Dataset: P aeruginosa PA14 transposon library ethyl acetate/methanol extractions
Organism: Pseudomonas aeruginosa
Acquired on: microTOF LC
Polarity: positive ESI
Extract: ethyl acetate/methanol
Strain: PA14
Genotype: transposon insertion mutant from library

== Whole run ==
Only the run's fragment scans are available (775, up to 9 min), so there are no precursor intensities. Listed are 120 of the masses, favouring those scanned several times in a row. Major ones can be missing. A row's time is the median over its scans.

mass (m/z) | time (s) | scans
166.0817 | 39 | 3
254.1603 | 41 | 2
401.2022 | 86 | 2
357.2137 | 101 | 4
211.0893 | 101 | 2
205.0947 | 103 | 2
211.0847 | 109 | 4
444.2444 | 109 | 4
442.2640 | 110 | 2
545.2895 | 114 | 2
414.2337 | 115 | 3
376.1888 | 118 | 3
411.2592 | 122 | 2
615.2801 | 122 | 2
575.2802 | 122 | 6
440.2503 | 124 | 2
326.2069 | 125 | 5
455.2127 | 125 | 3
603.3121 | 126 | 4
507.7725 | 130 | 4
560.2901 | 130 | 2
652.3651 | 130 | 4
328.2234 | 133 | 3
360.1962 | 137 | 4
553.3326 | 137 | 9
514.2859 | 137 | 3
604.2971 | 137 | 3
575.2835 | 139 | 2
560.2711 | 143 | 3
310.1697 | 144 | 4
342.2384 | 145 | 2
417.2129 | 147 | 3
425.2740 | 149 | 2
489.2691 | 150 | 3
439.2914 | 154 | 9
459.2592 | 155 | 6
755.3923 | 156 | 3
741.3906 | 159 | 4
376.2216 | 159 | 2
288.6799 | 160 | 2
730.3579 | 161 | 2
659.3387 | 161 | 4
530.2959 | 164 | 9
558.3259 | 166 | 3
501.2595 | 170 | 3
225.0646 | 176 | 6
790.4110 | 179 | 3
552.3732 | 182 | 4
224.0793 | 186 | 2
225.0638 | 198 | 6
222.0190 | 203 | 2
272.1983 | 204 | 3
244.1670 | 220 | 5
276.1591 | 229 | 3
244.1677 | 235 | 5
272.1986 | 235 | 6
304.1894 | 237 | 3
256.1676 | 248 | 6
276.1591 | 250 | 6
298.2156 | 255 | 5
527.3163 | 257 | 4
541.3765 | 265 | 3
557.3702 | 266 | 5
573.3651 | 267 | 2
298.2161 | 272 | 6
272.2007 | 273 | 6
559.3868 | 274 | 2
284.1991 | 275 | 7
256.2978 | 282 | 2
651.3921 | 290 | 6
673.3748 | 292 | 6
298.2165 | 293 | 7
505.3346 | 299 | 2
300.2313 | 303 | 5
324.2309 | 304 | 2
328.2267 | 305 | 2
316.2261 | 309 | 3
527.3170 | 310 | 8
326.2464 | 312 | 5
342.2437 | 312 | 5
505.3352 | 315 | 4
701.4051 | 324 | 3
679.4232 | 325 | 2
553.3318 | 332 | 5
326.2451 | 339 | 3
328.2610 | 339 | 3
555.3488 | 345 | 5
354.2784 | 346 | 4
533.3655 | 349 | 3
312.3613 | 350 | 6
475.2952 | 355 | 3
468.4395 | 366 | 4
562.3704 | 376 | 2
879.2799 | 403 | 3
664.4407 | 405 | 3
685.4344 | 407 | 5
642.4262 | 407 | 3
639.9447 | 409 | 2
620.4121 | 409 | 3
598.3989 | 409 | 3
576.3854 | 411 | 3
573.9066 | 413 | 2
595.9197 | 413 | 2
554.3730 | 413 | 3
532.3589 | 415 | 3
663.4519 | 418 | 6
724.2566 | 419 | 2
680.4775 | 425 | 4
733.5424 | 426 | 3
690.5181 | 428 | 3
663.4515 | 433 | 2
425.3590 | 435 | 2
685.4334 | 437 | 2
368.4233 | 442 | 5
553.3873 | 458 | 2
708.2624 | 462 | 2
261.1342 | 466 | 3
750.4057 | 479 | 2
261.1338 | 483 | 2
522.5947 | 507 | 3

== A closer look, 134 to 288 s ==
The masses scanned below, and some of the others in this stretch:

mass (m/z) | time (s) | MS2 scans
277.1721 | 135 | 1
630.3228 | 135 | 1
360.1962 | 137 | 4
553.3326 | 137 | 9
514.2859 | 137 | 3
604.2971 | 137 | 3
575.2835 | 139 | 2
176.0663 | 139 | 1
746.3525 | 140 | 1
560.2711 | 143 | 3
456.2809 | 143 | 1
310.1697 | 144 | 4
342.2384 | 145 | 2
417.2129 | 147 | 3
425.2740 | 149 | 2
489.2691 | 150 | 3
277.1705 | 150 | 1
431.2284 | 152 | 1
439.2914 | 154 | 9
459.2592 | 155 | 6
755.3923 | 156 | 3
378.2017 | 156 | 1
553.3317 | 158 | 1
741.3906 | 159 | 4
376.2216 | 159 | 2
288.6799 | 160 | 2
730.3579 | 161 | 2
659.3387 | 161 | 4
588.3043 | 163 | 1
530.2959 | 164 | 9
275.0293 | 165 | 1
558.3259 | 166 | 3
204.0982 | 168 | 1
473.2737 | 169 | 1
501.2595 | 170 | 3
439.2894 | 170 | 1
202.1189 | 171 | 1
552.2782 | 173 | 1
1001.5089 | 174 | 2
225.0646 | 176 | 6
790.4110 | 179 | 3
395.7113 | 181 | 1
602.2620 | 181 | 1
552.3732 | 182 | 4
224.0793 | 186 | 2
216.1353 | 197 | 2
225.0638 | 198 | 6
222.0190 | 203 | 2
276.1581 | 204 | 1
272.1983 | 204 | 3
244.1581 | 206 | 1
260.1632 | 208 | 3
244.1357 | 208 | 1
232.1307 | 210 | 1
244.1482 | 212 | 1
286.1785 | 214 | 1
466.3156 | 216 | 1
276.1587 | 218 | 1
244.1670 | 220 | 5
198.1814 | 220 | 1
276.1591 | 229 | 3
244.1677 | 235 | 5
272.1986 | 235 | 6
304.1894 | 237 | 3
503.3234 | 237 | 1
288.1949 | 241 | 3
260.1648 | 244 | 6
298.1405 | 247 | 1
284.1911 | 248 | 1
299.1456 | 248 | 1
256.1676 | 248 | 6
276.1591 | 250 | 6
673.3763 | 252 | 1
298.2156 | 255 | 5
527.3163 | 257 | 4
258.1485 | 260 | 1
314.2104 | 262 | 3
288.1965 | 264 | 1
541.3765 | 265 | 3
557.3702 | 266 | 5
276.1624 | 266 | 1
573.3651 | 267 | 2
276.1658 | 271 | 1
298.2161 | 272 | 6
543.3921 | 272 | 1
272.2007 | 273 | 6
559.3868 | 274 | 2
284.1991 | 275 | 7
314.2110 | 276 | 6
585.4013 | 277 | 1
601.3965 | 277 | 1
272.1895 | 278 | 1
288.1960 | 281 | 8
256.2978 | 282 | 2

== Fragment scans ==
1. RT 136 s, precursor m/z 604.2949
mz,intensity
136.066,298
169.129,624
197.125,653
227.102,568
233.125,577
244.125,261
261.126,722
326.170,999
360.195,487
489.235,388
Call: C29H42N5O9+; most likely C29H41N5O9 as [M+H]+. No structure assigned. This scan alone may not settle the call. Confidence 0.86.
Possible structures for C29H41N5O9 [M+H]+ (probability): 43% beta-casochemotide-1, CC(C)C(NC(=O)C1CCCN1C(=O)C(N)Cc1ccc(O)cc1)C(=O)NC(CCC(=O)O)C(=O)N1CCCC1C(=O)O; 57% not listed
Assigned peaks: 489.235 = C24H33N4O7+ (loss of C5H9NO2); 244.125 = C5H18N5O6+; 233.125 = C8H17N4O4+; 227.102 = C10H15N2O4+; 197.125 = C5H17N4O4+

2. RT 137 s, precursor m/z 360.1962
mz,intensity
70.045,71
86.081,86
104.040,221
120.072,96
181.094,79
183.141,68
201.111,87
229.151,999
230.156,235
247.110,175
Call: Best ion formula, uncertain: C16H30N3O4S+. This scan alone may not settle the call. Confidence 0.71.
Possible structures for C16H29N3O4S [M+H]+ (probability): 24% Met-Pro-Ile, CCC(C)C(NC(=O)C1CCCN1C(=O)C(N)CCSC)C(=O)O; 6% Met-Pro-Leu, CSCCC(N)C(=O)N1CCCC1C(=O)NC(CC(C)C)C(=O)O; 4% CSCCC(N)C(=O)N1CCC(C(=O)NC(C(=O)O)C(C)C)CC1; 66% not listed
Assigned peaks: 247.110 = C10H19N2O3S+ (loss of C6H11NO)

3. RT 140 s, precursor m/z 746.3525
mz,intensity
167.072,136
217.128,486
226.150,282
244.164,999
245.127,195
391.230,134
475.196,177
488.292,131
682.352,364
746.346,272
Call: C35H52N7O9S+; most likely C35H51N7O9S as [M+H]+. No structure assigned. This scan alone may not settle the call. Confidence 0.75.
Possible structures for C35H51N7O9S [M+H]+ (probability): 14% CS(=O)CCC(NC(=O)C1CCC(=O)N1)C(=O)N1CCCC1C(=O)NC(Cc1ccccc1)C(=O)N1CCCC1C(=O)NC(CCCCN)C(=O)O (in silico); 86% not listed
Assigned peaks: 746.346 = precursor; 244.164 = C11H22N3O3+; 226.150 = C6H20N5O4+

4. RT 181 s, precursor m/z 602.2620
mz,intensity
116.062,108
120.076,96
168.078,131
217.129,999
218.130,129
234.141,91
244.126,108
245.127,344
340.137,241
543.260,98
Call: C29H40N5O7S+; most likely C29H39N5O7S as [M+H]+. No structure assigned. This scan alone may not settle the call. Confidence 0.85.
Possible structures for C29H39N5O7S [M+H]+ (probability): 18% CSCCC(NC(=O)C1CCC(=O)N1)C(=O)N1CCCC1C(=O)NC(Cc1ccccc1)C(=O)N1CCCC1C(=O)O (in silico); 82% not listed
Assigned peaks: 543.260 = C28H39N4O5S+ (loss of CHNO2); 217.129 = C8H17N4O3+; 120.076 = C3H10N3O2+

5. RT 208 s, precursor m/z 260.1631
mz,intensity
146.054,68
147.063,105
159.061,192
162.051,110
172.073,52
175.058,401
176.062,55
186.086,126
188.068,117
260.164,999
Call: Best ion formula, uncertain: C16H22NO2+. Some main peaks are unassigned, so the spectrum may be mixed.

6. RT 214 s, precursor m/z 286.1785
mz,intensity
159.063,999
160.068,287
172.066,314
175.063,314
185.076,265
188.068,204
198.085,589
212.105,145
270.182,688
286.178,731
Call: Composition C18H24NO2+; not identified further. This scan alone may not settle the call. Some main peaks are unassigned, so the spectrum may be mixed.

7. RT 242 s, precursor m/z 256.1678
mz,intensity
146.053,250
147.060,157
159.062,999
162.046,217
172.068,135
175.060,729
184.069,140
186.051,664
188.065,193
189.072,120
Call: Best ion formula, uncertain: C17H22NO+. This scan alone may not settle the call. Some main peaks are unassigned, so the spectrum may be mixed.

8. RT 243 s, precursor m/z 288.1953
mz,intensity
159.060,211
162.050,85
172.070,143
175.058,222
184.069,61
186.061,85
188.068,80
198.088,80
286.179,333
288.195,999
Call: Best ion formula, uncertain: C18H26NO2+.

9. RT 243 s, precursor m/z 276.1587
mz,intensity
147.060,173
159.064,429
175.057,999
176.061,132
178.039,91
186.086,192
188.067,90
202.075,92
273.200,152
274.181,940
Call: Best ion formula, uncertain: C16H22NO3+. Some main peaks are unassigned, so the spectrum may be mixed.

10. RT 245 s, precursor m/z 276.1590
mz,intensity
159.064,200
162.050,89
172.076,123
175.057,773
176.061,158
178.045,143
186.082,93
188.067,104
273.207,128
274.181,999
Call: Best ion formula, uncertain: C16H22NO3+. This scan alone may not settle the call. Some main peaks are unassigned, so the spectrum may be mixed.

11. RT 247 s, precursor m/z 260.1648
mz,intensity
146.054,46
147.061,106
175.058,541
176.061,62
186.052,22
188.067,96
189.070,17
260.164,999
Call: Best ion formula, uncertain: C16H22NO2+. This scan alone may not settle the call.

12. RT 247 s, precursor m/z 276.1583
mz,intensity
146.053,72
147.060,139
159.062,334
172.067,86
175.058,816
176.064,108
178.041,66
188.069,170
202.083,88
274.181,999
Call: Best ion formula, uncertain: C16H22NO3+. Some main peaks are unassigned, so the spectrum may be mixed.

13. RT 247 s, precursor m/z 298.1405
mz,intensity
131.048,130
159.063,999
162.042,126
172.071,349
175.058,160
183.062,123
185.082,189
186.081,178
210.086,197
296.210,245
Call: Best ion formula, uncertain: C16H21NNaO3+. This ion alone may not settle the call.

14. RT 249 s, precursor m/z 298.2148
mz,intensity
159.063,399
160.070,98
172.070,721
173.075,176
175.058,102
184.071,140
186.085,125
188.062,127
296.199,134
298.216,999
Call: Composition C20H28NO+; not identified further. This scan alone may not settle the call. Some main peaks are unassigned, so the spectrum may be mixed.

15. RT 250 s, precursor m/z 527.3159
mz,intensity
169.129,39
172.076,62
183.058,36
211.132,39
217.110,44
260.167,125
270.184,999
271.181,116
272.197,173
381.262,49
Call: [M+Na]+ of C26H48O9; a weak lead is Rha-C10-C10, CCCCCCCC(CC(=O)O)OC(=O)CC(CCCCCCC)OC1OC(C)C(O)C(O)C1O or something close to it. Confidence 0.56.
Assigned peaks: 381.262 = C20H38NaO5+ (loss of C6H10O4)

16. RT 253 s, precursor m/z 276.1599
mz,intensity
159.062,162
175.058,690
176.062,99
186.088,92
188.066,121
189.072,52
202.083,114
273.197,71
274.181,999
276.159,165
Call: Best ion formula, uncertain: C16H22NO3+. This scan alone may not settle the call. Some main peaks are unassigned, so the spectrum may be mixed.

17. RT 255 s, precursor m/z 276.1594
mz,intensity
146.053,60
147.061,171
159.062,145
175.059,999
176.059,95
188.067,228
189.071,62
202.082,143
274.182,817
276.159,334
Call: Best ion formula, uncertain: C16H22NO3+. This scan alone may not settle the call. Some main peaks are unassigned, so the spectrum may be mixed.

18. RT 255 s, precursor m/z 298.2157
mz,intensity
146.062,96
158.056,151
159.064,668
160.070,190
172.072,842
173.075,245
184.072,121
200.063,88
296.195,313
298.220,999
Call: Composition C20H28NO+; not identified further. This scan alone may not settle the call. Some main peaks are unassigned, so the spectrum may be mixed.

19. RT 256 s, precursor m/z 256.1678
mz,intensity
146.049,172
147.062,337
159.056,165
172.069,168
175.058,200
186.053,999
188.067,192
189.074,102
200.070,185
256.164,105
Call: Best ion formula, uncertain: C17H22NO+. This scan alone may not settle the call. Some main peaks are unassigned, so the spectrum may be mixed.

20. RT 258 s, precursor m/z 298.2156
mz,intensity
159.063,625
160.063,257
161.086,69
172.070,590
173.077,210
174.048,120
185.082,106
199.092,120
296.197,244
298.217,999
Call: Composition C20H28NO+; not identified further. Some main peaks are unassigned, so the spectrum may be mixed.

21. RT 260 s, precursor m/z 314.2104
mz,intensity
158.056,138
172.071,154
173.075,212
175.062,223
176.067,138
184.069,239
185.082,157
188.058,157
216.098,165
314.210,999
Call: Best ion formula, uncertain: C20H28NO2+. This scan alone may not settle the call. Some main peaks are unassigned, so the spectrum may be mixed.

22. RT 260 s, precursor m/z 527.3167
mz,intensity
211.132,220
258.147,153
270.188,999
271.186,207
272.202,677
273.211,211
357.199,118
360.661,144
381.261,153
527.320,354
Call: Best ion formula, uncertain: C26H48NaO9+. This scan alone may not settle the call. Some main peaks are unassigned, so the spectrum may be mixed.

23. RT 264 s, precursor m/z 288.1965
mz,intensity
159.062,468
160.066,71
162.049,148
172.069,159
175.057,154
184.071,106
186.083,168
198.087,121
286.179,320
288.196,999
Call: Best ion formula, uncertain: C18H26NO2+. This scan alone may not settle the call. Some main peaks are unassigned, so the spectrum may be mixed.

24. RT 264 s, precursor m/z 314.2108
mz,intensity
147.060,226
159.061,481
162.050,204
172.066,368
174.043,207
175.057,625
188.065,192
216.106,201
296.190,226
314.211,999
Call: Best ion formula, uncertain: C20H28NO2+. This scan alone may not settle the call. Some main peaks are unassigned, so the spectrum may be mixed.

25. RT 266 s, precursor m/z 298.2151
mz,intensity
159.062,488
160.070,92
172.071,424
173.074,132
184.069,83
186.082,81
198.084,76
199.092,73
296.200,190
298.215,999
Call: Best ion formula, uncertain: C20H28NO+. This scan alone may not settle the call.

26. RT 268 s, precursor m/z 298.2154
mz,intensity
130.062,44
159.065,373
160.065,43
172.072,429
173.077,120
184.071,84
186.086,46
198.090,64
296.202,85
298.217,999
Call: Best ion formula, uncertain: C20H28NO+. This scan alone may not settle the call.

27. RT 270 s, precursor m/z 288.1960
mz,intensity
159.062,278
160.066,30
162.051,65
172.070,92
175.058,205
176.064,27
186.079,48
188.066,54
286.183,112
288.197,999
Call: Best ion formula, uncertain: C18H26NO2+. This scan alone may not settle the call.

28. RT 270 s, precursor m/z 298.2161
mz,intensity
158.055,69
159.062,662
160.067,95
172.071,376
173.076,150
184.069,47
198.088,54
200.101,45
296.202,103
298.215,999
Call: Best ion formula, uncertain: C20H28NO+. This scan alone may not settle the call. Some main peaks are unassigned, so the spectrum may be mixed.

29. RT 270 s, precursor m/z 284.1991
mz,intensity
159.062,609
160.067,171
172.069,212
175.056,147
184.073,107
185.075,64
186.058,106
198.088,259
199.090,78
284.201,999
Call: Best ion formula, uncertain: C19H26NO+. This scan alone may not settle the call. Some main peaks are unassigned, so the spectrum may be mixed.

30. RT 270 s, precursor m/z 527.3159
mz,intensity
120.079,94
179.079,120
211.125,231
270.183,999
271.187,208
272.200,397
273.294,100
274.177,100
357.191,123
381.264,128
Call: [M+Na]+ of C26H48O9; a weak lead is Rha-C10-C10, CCCCCCCC(CC(=O)O)OC(=O)CC(CCCCCCC)OC1OC(C)C(O)C(O)C1O or something close to it. Confidence 0.55.

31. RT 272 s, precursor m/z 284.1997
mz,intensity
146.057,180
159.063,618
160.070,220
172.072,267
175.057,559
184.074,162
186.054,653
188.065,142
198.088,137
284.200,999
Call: Likely calcium adduct ion: CaC13H30N3O+. Confidence 0.91.

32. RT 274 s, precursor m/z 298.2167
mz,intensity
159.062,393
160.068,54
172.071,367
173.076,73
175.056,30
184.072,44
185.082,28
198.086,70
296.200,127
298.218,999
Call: Best ion formula, uncertain: C20H28NO+. This scan alone may not settle the call.

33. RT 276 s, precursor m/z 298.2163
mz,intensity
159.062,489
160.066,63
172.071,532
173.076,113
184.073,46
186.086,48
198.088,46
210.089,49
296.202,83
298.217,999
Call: Best ion formula, uncertain: C20H28NO+. This scan alone may not settle the call. Some main peaks are unassigned, so the spectrum may be mixed.

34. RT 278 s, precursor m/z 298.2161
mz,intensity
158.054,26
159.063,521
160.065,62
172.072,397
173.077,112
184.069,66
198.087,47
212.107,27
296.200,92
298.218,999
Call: Best ion formula, uncertain: C20H28NO+. This scan alone may not settle the call. Some main peaks are unassigned, so the spectrum may be mixed.

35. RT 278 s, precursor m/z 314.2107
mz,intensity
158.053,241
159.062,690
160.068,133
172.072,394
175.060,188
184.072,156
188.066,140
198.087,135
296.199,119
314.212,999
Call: Best ion formula, uncertain: C20H28NO2+. This scan alone may not settle the call. Some main peaks are unassigned, so the spectrum may be mixed.

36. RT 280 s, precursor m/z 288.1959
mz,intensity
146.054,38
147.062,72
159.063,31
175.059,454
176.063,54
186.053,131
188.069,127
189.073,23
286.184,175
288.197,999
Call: Best ion formula, uncertain: C18H26NO2+. This scan alone may not settle the call.

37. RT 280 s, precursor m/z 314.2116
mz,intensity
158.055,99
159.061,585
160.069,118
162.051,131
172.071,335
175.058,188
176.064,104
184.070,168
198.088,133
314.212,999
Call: C20H28NO2+; most likely C20H27NO2 as [M+H]+. No structure assigned. Some main peaks are unassigned, so the spectrum may be mixed.

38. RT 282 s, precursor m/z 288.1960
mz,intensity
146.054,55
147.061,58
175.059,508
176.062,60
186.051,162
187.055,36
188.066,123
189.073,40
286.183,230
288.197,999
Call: Best ion formula, uncertain: C18H26NO2+. This scan alone may not settle the call. Some main peaks are unassigned, so the spectrum may be mixed.

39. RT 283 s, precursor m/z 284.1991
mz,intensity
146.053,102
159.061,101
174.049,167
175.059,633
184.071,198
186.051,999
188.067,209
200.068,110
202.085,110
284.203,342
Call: Best ion formula, uncertain: C19H26NO+. This scan alone may not settle the call. Some main peaks are unassigned, so the spectrum may be mixed.

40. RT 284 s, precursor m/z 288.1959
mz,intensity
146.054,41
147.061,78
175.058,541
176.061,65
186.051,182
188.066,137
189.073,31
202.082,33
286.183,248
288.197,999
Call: Best ion formula, uncertain: C18H26NO2+. This scan alone may not settle the call. Some main peaks are unassigned, so the spectrum may be mixed.

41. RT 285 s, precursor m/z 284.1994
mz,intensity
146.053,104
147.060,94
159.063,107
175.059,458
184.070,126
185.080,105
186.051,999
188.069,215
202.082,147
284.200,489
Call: Best ion formula, uncertain: C19H26NO+. This scan alone may not settle the call. Some main peaks are unassigned, so the spectrum may be mixed.

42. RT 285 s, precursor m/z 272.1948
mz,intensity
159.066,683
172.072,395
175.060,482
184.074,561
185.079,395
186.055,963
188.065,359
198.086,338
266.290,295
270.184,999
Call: Likely magnesium adduct ion: MgC13H27N3Na+. Confidence 0.73.

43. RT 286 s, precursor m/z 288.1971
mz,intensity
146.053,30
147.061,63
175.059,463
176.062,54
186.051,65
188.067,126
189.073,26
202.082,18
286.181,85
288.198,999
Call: Best ion formula, uncertain: C18H26NO2+. This scan alone may not settle the call.

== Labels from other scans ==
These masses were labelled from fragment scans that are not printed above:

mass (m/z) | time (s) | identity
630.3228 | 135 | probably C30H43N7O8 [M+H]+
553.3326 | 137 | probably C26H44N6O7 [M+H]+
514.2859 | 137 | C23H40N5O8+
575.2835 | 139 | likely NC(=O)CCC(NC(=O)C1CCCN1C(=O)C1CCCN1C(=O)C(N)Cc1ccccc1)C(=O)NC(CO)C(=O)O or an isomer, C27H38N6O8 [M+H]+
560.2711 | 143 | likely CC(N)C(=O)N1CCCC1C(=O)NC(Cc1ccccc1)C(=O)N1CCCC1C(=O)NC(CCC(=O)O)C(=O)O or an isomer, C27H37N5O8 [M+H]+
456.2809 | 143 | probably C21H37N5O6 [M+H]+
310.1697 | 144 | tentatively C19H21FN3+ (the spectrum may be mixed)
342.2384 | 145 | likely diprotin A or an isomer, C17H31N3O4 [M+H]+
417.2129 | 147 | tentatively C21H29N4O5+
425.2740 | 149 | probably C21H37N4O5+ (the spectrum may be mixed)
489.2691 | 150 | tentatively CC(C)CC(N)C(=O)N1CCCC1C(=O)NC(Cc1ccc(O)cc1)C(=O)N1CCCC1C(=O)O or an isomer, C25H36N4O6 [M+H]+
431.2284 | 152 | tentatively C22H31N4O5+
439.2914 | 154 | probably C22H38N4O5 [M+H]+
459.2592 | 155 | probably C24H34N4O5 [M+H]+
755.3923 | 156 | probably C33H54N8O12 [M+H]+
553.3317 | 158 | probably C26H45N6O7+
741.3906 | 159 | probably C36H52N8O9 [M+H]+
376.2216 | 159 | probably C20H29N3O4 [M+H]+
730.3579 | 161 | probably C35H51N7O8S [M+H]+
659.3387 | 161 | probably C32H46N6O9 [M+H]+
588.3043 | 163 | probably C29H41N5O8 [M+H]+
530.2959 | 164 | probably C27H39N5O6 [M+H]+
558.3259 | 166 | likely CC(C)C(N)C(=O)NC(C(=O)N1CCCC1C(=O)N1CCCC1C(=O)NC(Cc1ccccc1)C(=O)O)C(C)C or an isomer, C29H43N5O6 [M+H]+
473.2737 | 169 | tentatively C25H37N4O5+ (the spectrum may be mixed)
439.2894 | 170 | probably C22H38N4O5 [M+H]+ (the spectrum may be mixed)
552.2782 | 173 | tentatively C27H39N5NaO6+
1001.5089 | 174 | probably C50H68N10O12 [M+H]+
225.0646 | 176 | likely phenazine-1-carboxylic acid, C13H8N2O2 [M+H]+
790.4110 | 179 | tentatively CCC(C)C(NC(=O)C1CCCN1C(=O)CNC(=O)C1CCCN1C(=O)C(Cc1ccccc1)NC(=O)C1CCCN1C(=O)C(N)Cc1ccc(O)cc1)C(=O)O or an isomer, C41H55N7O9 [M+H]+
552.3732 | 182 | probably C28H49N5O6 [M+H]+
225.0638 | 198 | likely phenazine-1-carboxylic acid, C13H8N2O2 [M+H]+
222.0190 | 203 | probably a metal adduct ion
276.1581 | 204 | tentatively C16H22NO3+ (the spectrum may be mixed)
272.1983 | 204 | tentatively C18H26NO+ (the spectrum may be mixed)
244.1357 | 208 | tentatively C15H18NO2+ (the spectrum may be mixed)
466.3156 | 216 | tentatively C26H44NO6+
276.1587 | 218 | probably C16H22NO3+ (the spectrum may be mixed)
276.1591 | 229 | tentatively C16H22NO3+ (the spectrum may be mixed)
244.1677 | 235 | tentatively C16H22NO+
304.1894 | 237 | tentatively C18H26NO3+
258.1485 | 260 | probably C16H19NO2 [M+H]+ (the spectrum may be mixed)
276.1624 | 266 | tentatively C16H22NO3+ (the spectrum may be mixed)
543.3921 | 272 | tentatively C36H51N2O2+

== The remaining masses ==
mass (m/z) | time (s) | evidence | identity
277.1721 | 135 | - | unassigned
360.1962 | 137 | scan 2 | tentatively C16H30N3O4S+
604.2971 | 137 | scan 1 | probably C29H41N5O9 [M+H]+
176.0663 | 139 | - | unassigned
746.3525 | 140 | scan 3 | probably C35H51N7O9S [M+H]+
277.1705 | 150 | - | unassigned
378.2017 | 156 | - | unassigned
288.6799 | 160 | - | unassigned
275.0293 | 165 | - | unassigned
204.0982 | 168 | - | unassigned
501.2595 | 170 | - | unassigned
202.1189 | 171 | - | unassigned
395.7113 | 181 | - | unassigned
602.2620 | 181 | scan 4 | probably C29H39N5O7S [M+H]+
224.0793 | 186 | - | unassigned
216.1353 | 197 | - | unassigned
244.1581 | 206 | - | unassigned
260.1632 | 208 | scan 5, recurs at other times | tentatively C16H22NO2+ (the spectrum may be mixed) (perhaps background, or a peak's tail)
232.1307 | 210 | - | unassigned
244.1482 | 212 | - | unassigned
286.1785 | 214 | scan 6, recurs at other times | probably C18H24NO2+ (the spectrum may be mixed) (perhaps background, or a peak's tail)
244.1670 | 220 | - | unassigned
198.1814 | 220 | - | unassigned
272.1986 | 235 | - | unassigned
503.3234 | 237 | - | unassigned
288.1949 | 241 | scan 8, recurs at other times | tentatively C18H26NO2+ (perhaps background, or a peak's tail)
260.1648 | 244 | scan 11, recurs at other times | tentatively C16H22NO2+ (perhaps background, or a peak's tail)
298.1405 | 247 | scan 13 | tentatively C16H21NNaO3+
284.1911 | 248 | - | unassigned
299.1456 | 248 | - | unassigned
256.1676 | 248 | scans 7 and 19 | tentatively C17H22NO+ (the spectrum may be mixed)
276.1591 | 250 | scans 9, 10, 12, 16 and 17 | tentatively C16H22NO3+ (the spectrum may be mixed)
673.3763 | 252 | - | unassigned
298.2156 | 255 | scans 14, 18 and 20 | probably C20H28NO+ (the spectrum may be mixed)
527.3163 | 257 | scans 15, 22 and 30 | tentatively Rha-C10-C10 or an isomer, C26H48O9 [M+Na]+
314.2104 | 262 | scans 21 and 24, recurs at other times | tentatively C20H28NO2+ (the spectrum may be mixed) (perhaps background, or a peak's tail)
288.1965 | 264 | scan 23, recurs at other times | tentatively C18H26NO2+ (the spectrum may be mixed) (perhaps background, or a peak's tail)
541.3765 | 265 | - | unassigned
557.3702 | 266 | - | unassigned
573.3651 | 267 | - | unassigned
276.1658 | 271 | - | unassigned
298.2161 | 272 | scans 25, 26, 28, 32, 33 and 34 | tentatively C20H28NO+
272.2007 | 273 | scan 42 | probably a magnesium adduct ion
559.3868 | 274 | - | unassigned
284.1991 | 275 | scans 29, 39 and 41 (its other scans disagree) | tentatively C19H26NO+ (the spectrum may be mixed)
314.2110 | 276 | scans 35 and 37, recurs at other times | probably C20H27NO2 [M+H]+ (the spectrum may be mixed) (perhaps background, or a peak's tail)
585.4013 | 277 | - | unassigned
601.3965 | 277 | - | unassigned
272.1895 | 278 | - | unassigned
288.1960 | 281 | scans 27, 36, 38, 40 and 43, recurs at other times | tentatively C18H26NO2+ (perhaps background, or a peak's tail)
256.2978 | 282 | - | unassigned